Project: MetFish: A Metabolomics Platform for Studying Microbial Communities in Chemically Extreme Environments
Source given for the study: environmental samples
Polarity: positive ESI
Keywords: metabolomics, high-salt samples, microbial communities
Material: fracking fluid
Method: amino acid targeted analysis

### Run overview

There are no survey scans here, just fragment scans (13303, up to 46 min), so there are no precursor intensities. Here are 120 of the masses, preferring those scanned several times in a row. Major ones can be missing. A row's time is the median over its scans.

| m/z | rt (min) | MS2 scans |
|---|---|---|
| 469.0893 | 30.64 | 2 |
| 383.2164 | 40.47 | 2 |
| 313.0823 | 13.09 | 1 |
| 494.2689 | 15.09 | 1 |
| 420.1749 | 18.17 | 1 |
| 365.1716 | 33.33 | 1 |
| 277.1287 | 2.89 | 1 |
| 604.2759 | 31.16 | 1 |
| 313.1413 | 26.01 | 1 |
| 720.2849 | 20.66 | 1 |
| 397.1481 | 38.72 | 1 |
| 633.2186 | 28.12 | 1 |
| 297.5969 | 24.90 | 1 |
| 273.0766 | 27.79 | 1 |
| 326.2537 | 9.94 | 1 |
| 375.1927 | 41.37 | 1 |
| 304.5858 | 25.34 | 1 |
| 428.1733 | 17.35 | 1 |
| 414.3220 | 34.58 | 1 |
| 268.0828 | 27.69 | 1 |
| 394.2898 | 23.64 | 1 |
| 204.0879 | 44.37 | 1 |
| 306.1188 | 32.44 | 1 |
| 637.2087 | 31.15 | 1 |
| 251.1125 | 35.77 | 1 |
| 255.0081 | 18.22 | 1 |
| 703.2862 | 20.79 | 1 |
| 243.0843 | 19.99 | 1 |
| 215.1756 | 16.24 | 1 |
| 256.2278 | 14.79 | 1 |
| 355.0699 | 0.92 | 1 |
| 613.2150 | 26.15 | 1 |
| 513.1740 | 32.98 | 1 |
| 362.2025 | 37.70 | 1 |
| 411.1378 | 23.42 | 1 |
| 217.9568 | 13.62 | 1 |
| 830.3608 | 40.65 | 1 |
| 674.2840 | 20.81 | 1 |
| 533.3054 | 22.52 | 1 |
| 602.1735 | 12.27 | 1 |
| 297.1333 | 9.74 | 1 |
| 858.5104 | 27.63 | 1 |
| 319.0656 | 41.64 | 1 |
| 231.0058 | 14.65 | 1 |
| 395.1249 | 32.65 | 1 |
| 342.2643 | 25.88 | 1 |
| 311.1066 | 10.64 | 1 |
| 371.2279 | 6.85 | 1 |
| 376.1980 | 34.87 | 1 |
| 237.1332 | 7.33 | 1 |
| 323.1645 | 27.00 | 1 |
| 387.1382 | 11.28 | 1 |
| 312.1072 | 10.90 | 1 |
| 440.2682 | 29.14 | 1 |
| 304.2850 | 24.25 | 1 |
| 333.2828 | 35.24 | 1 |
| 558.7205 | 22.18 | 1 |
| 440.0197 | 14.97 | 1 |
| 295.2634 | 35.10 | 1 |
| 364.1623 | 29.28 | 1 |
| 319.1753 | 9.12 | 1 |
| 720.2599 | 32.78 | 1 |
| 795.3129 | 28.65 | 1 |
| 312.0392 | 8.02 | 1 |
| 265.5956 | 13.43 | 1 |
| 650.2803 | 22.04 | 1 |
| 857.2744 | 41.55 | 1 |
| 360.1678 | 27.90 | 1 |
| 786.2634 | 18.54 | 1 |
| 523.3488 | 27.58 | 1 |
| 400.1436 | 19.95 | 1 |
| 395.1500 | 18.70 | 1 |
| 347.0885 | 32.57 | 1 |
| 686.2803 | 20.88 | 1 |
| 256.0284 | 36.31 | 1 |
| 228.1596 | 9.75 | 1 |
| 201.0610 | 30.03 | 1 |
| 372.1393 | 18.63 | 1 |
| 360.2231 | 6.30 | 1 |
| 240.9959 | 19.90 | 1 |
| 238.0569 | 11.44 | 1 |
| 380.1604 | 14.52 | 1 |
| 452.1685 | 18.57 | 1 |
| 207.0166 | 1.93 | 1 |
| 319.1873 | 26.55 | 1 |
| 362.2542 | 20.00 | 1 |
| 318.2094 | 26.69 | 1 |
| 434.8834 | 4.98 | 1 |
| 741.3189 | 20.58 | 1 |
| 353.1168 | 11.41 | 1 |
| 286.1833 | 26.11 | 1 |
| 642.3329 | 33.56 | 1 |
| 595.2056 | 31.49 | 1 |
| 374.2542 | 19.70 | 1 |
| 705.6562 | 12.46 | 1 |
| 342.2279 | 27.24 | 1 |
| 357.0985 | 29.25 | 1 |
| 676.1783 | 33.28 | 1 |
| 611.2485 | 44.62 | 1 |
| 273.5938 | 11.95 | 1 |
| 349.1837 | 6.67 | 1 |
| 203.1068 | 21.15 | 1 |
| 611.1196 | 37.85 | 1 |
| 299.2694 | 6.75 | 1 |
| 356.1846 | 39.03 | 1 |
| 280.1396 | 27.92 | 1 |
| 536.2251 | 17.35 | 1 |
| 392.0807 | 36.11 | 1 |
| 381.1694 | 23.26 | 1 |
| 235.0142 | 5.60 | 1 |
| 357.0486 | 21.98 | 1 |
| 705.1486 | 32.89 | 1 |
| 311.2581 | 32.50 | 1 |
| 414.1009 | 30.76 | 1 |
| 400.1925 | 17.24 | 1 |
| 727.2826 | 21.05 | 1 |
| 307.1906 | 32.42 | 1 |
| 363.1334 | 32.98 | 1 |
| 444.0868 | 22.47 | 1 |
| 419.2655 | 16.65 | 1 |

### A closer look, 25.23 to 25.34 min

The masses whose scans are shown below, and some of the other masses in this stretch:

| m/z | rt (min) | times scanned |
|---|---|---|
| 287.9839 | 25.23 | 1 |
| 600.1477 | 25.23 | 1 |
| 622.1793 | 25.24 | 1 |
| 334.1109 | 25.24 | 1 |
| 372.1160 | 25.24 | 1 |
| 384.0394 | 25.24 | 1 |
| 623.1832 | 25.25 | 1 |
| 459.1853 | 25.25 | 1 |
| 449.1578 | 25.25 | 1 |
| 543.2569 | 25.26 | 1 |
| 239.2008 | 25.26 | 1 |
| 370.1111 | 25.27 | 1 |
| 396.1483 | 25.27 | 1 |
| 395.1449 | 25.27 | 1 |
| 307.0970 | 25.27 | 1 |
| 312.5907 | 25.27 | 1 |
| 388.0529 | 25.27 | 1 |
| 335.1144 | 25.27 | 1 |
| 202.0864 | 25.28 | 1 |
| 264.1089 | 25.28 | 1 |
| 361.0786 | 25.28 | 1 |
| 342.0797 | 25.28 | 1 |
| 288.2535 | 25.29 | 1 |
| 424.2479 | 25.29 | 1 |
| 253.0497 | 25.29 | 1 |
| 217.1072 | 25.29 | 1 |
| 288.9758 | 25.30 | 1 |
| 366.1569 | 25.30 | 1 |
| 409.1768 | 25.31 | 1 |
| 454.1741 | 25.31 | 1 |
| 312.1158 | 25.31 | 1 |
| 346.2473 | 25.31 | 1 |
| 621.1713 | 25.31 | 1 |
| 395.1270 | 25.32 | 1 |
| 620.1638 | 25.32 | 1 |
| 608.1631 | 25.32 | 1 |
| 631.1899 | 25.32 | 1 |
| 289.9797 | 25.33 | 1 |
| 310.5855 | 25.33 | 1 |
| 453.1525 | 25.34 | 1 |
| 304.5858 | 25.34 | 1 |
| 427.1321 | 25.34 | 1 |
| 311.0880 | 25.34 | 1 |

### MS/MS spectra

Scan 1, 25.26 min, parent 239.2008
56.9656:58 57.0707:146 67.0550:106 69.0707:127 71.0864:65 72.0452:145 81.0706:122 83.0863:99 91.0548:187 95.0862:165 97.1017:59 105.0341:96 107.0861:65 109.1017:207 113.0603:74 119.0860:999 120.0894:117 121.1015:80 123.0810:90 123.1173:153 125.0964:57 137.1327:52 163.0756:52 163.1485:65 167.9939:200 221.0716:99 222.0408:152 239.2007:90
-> Likely formula C15H26O2 ([M+H]+, ion C15H27O2+).
Annotated peaks:
239.2007 C15H27O2+ precursor
163.1485 C12H19+ loss of C3H8O2
137.1327 C10H17+
125.0964 C8H13O+
123.1173 C9H15+
123.0810 C8H11O+
121.1015 C9H13+
119.0860 C9H11+
113.0603 C6H9O2+
109.1017 C8H13+
107.0861 C8H11+
97.1017 C7H13+
95.0862 C7H11+
91.0548 C7H7+
83.0863 C6H11+
81.0706 C6H9+
71.0864 C5H11+
69.0707 C5H9+
67.0550 C5H7+
57.0707 C4H9+

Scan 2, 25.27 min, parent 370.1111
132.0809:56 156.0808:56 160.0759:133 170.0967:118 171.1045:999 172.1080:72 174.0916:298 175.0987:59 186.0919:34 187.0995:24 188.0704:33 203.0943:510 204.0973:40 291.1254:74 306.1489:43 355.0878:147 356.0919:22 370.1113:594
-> [M+H]+ of C20H19NO4S; a weak lead is (4-acetylphenyl) 5-(dimethylamino)naphthalene-1-sulfonate, CC(=O)c1ccc(OS(=O)(=O)c2cccc3c(N(C)C)cccc23)cc1 or something close to it.
Ranked candidates for C20H19NO4S [M+H]+:
(4-acetylphenyl) 5-(dimethylamino)naphthalene-1-sulfonate, CC(=O)c1ccc(OS(=O)(=O)c2cccc3c(N(C)C)cccc23)cc1 (0.39)
CC(=O)c1cccc(OS(=O)(=O)c2cccc3c(N(C)C)cccc23)c1 (in silico) (0.03)
none of these (0.58)
Annotated peaks:
370.1113 C20H20NO4S+ precursor
355.0878 C19H17NO4S+•
203.0943 C12H13NO2+•
160.0759 C10H10NO+
156.0808 C11H10N+
132.0809 C9H10N+

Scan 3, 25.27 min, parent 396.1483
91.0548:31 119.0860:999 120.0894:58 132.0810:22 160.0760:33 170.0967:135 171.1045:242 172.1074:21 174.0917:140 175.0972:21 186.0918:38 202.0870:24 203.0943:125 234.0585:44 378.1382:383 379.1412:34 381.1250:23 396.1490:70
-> Neutral losses: H2O to 378.1382. Tentative formulas, best first: C19H26NO6S+, score 0.66. If right, neutral C19H25NO6S, [M+H]+. Assuming C19H26NO6S+: fragment formulas: 378.1382 C19H24NO5S+, 119.0860 C9H11+. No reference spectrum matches.

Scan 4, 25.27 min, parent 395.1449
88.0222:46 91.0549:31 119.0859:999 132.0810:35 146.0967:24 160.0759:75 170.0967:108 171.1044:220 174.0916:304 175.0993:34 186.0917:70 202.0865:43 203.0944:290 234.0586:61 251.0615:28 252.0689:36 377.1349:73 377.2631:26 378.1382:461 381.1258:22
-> Low-mass fragments fit 119.0859 C9H11+. Formula: undetermined. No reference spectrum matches.

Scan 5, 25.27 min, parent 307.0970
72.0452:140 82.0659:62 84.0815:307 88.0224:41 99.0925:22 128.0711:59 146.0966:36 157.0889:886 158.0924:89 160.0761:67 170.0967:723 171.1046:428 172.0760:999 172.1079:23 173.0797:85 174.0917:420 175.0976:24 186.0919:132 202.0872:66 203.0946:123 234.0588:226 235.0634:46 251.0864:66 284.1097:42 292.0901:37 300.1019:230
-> Low-mass fragments fit 128.0711 C6H10NO2+, 84.0815 C5H10N+, 82.0659 C5H8N+, 72.0452 C3H6NO+. Possible markers: 84.0815 (lysine or pipecolate immonium). Formula: undetermined. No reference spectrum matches.

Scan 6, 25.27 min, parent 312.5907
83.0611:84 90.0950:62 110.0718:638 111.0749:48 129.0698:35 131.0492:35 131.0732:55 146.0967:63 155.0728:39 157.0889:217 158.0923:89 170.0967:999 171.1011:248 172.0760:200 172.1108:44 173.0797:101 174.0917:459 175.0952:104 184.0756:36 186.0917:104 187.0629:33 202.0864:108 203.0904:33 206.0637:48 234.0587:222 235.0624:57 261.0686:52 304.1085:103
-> Low-mass fragments fit 110.0718 C5H8N3+, 83.0611 C4H7N2+. Possible markers: 110.0718 (histidine immonium). Formula: undetermined. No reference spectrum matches.

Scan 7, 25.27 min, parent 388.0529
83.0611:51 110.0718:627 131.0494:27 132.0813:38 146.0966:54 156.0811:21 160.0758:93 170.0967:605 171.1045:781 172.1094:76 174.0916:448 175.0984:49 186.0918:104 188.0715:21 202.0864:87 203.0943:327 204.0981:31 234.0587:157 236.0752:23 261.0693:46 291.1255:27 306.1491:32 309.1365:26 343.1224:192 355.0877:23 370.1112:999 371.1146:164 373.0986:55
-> Low-mass fragments fit 146.0966 C10H12N+, 110.0718 C5H8N3+, 83.0611 C4H7N2+. Possible markers: 110.0718 (histidine immonium). Formula: undetermined. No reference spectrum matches.

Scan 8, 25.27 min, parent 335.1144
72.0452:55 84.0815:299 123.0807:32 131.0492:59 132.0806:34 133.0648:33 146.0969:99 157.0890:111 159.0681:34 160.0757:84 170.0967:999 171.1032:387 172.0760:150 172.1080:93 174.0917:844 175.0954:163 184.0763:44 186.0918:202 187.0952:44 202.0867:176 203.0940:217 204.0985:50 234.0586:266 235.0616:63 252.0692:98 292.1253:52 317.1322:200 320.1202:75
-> Low-mass fragments fit 146.0969 C10H12N+, 84.0815 C5H10N+, 72.0452 C3H6NO+. Possible markers: 84.0815 (lysine or pipecolate immonium). Formula: undetermined. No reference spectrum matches.

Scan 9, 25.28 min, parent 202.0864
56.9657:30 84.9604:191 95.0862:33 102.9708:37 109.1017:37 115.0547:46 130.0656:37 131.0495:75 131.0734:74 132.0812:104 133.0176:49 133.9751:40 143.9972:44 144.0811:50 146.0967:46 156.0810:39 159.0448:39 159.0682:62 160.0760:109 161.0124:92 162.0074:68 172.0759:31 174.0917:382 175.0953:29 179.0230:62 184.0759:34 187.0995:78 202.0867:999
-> Ion formula C12H12NO2+; adduct and structure open.
Annotated peaks:
202.0867 C12H12NO2+ precursor
184.0759 C12H10NO+ loss of H2O
172.0759 C11H10NO+ loss of CH2O
160.0760 C10H10NO+ loss of C2H2O
159.0682 C10H9NO+•
159.0448 C10H7O2+ loss of C2H5N
156.0810 C11H10N+ loss of CH2O2
146.0967 C10H12N+ loss of C2O2
144.0811 C10H10N+ loss of C2H2O2
132.0812 C9H10N+ loss of C3H2O2
131.0734 C9H9N+•
131.0495 C9H7O+ loss of C3H5NO
130.0656 C9H8N+ loss of C3H4O2
115.0547 C9H7+ loss of C3H5NO2

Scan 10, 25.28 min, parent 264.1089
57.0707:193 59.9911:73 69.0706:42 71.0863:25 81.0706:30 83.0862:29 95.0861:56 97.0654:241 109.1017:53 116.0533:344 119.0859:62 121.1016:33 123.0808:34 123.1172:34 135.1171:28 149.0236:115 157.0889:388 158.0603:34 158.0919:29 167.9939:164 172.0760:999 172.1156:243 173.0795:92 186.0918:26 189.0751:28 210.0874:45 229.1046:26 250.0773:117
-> Low-mass fragments fit 97.0654 C6H9O+, 57.0707 C4H9+. Formula: undetermined. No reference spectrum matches.

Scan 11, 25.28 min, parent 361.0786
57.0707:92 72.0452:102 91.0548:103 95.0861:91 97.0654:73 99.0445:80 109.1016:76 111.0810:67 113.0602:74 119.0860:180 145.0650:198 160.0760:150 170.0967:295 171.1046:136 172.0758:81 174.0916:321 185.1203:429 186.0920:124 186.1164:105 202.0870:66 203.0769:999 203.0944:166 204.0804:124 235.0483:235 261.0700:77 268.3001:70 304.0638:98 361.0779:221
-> Low-mass fragments fit 119.0860 C9H11+, 113.0602 C6H9O2+, 111.0810 C7H11O+, 109.1016 C8H13+, 99.0445 C5H7O2+, 97.0654 C6H9O+, 95.0861 C7H11+, 91.0548 C7H7+, 72.0452 C3H6NO+, 57.0707 C4H9+. Formula: undetermined. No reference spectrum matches.

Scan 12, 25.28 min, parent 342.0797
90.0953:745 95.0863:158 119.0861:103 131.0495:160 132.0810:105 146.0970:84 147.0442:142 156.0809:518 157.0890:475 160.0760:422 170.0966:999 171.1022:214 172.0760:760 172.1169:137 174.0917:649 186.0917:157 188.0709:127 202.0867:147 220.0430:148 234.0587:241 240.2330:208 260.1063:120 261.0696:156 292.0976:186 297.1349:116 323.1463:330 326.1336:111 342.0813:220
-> Low-mass fragments fit 156.0809 C11H10N+, 146.0970 C10H12N+, 132.0810 C9H10N+, 119.0861 C9H11+, 95.0863 C7H11+. Formula: undetermined. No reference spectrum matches.

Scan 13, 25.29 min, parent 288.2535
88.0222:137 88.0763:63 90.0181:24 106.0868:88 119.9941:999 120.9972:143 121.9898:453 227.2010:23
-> Best ion formula, uncertain: C16H34NO3+. Much of the strong signal is not assigned to this ion.

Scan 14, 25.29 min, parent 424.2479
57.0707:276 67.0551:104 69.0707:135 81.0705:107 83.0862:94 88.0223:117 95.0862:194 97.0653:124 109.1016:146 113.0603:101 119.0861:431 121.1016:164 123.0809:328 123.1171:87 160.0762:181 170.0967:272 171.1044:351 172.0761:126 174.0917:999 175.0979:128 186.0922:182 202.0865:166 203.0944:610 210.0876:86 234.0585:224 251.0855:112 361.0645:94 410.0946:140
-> Low-mass fragments fit 123.1171 C9H15+, 123.0809 C8H11O+, 121.1016 C9H13+, 119.0861 C9H11+, 113.0603 C6H9O2+, 109.1016 C8H13+, 97.0653 C6H9O+, 95.0862 C7H11+, 83.0862 C6H11+, 81.0705 C6H9+, 69.0707 C5H9+, 67.0551 C5H7+, 57.0707 C4H9+. Tentative formulas, best first: C26H34NO4+, score 0.44. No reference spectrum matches.

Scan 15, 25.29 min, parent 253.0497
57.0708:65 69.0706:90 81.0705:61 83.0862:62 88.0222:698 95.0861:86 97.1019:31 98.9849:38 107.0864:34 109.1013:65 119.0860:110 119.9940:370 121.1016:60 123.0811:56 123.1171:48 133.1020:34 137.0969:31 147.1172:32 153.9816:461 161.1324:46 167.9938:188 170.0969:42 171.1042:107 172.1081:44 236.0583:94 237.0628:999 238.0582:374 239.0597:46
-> Low-mass fragments fit 83.0862 C6H11+, 81.0705 C6H9+, 69.0706 C5H9+, 57.0708 C4H9+. Formula: undetermined. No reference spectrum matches.

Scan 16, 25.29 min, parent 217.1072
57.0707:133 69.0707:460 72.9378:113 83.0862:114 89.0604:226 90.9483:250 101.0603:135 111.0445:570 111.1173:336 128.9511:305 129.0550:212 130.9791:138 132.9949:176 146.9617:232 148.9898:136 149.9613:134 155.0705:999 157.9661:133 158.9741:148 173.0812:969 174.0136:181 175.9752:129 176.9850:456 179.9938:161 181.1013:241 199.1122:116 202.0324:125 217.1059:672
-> Tentative formulas, best first: C10H17O5+, score 0.84. If right, neutral C10H16O5, [M+H]+. Assuming C10H17O5+: assigned ions: 173.0812 C8H13O4+, 155.0705 C8H11O3+, 129.0550 C6H9O3+, 111.1173 C8H15+, 111.0445 C6H7O2+, 101.0603 C5H9O2+, 89.0604 C4H9O2+, 83.0862 C6H11+, 69.0707 C5H9+, 57.0707 C4H9+. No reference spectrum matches.

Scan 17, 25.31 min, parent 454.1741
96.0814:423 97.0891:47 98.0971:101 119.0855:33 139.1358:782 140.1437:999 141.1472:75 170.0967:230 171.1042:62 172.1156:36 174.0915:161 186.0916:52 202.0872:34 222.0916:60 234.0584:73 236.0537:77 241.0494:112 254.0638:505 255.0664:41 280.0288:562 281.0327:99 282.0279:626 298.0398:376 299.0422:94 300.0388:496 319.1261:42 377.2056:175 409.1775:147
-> Low-mass fragments fit 140.1437 C9H18N+, 98.0971 C6H12N+, 96.0814 C6H10N+. Formula: undetermined. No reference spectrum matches.

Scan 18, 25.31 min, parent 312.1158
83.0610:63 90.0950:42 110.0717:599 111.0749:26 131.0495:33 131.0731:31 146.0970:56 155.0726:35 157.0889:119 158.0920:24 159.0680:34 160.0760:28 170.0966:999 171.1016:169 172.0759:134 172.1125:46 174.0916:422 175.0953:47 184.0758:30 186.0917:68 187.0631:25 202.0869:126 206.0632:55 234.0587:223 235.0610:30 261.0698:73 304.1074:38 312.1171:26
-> Level 4: C17H17N3OS | [M+H]+.
Annotated peaks:
312.1171 C17H18N3OS+ precursor
186.0917 C12H12NO+
172.1125 C12H14N+
172.0759 C11H10NO+
157.0889 C11H11N+•
146.0970 C10H12N+
110.0717 C5H8N3+
83.0610 C4H7N2+

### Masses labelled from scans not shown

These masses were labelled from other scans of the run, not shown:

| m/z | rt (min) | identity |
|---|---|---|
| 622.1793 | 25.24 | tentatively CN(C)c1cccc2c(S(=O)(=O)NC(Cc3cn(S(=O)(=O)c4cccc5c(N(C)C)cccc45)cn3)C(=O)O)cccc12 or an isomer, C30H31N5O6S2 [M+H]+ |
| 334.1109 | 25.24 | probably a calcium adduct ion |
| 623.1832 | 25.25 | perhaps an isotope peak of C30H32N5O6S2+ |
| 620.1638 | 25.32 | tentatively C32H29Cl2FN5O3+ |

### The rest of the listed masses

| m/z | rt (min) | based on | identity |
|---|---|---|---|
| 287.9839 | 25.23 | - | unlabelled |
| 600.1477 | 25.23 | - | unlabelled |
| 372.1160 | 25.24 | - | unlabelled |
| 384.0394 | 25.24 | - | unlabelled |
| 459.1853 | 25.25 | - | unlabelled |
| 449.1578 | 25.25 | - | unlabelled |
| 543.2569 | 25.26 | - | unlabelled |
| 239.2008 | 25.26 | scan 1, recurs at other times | probably C15H26O2 [M+H]+ (perhaps background, or a peak's tail) |
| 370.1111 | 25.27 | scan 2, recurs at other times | tentatively (4-acetylphenyl) 5-(dimethylamino)naphthalene-1-sulfonate or an isomer, C20H19NO4S [M+H]+ (perhaps background, or a peak's tail) |
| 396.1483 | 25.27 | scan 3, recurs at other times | unlabelled (perhaps background, or a peak's tail) |
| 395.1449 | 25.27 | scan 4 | unlabelled |
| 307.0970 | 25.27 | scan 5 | unlabelled |
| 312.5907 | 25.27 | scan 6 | unlabelled |
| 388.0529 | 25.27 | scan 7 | unlabelled |
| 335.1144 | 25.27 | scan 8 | unlabelled |
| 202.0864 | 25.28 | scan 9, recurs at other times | C12H12NO2+ (perhaps background, or a peak's tail) |
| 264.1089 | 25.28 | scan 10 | unlabelled |
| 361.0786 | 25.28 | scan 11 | unlabelled |
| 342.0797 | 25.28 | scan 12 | unlabelled |
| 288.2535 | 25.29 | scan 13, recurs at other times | tentatively C16H34NO3+ (the spectrum may be mixed) (perhaps background, or a peak's tail) |
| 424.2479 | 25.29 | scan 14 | unlabelled |
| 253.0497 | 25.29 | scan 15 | unlabelled |
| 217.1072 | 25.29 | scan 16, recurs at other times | unlabelled (perhaps background, or a peak's tail) |
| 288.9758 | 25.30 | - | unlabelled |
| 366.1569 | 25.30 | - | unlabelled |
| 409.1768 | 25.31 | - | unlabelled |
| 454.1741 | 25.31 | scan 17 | unlabelled |
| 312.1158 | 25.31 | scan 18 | probably C17H17N3OS [M+H]+ |
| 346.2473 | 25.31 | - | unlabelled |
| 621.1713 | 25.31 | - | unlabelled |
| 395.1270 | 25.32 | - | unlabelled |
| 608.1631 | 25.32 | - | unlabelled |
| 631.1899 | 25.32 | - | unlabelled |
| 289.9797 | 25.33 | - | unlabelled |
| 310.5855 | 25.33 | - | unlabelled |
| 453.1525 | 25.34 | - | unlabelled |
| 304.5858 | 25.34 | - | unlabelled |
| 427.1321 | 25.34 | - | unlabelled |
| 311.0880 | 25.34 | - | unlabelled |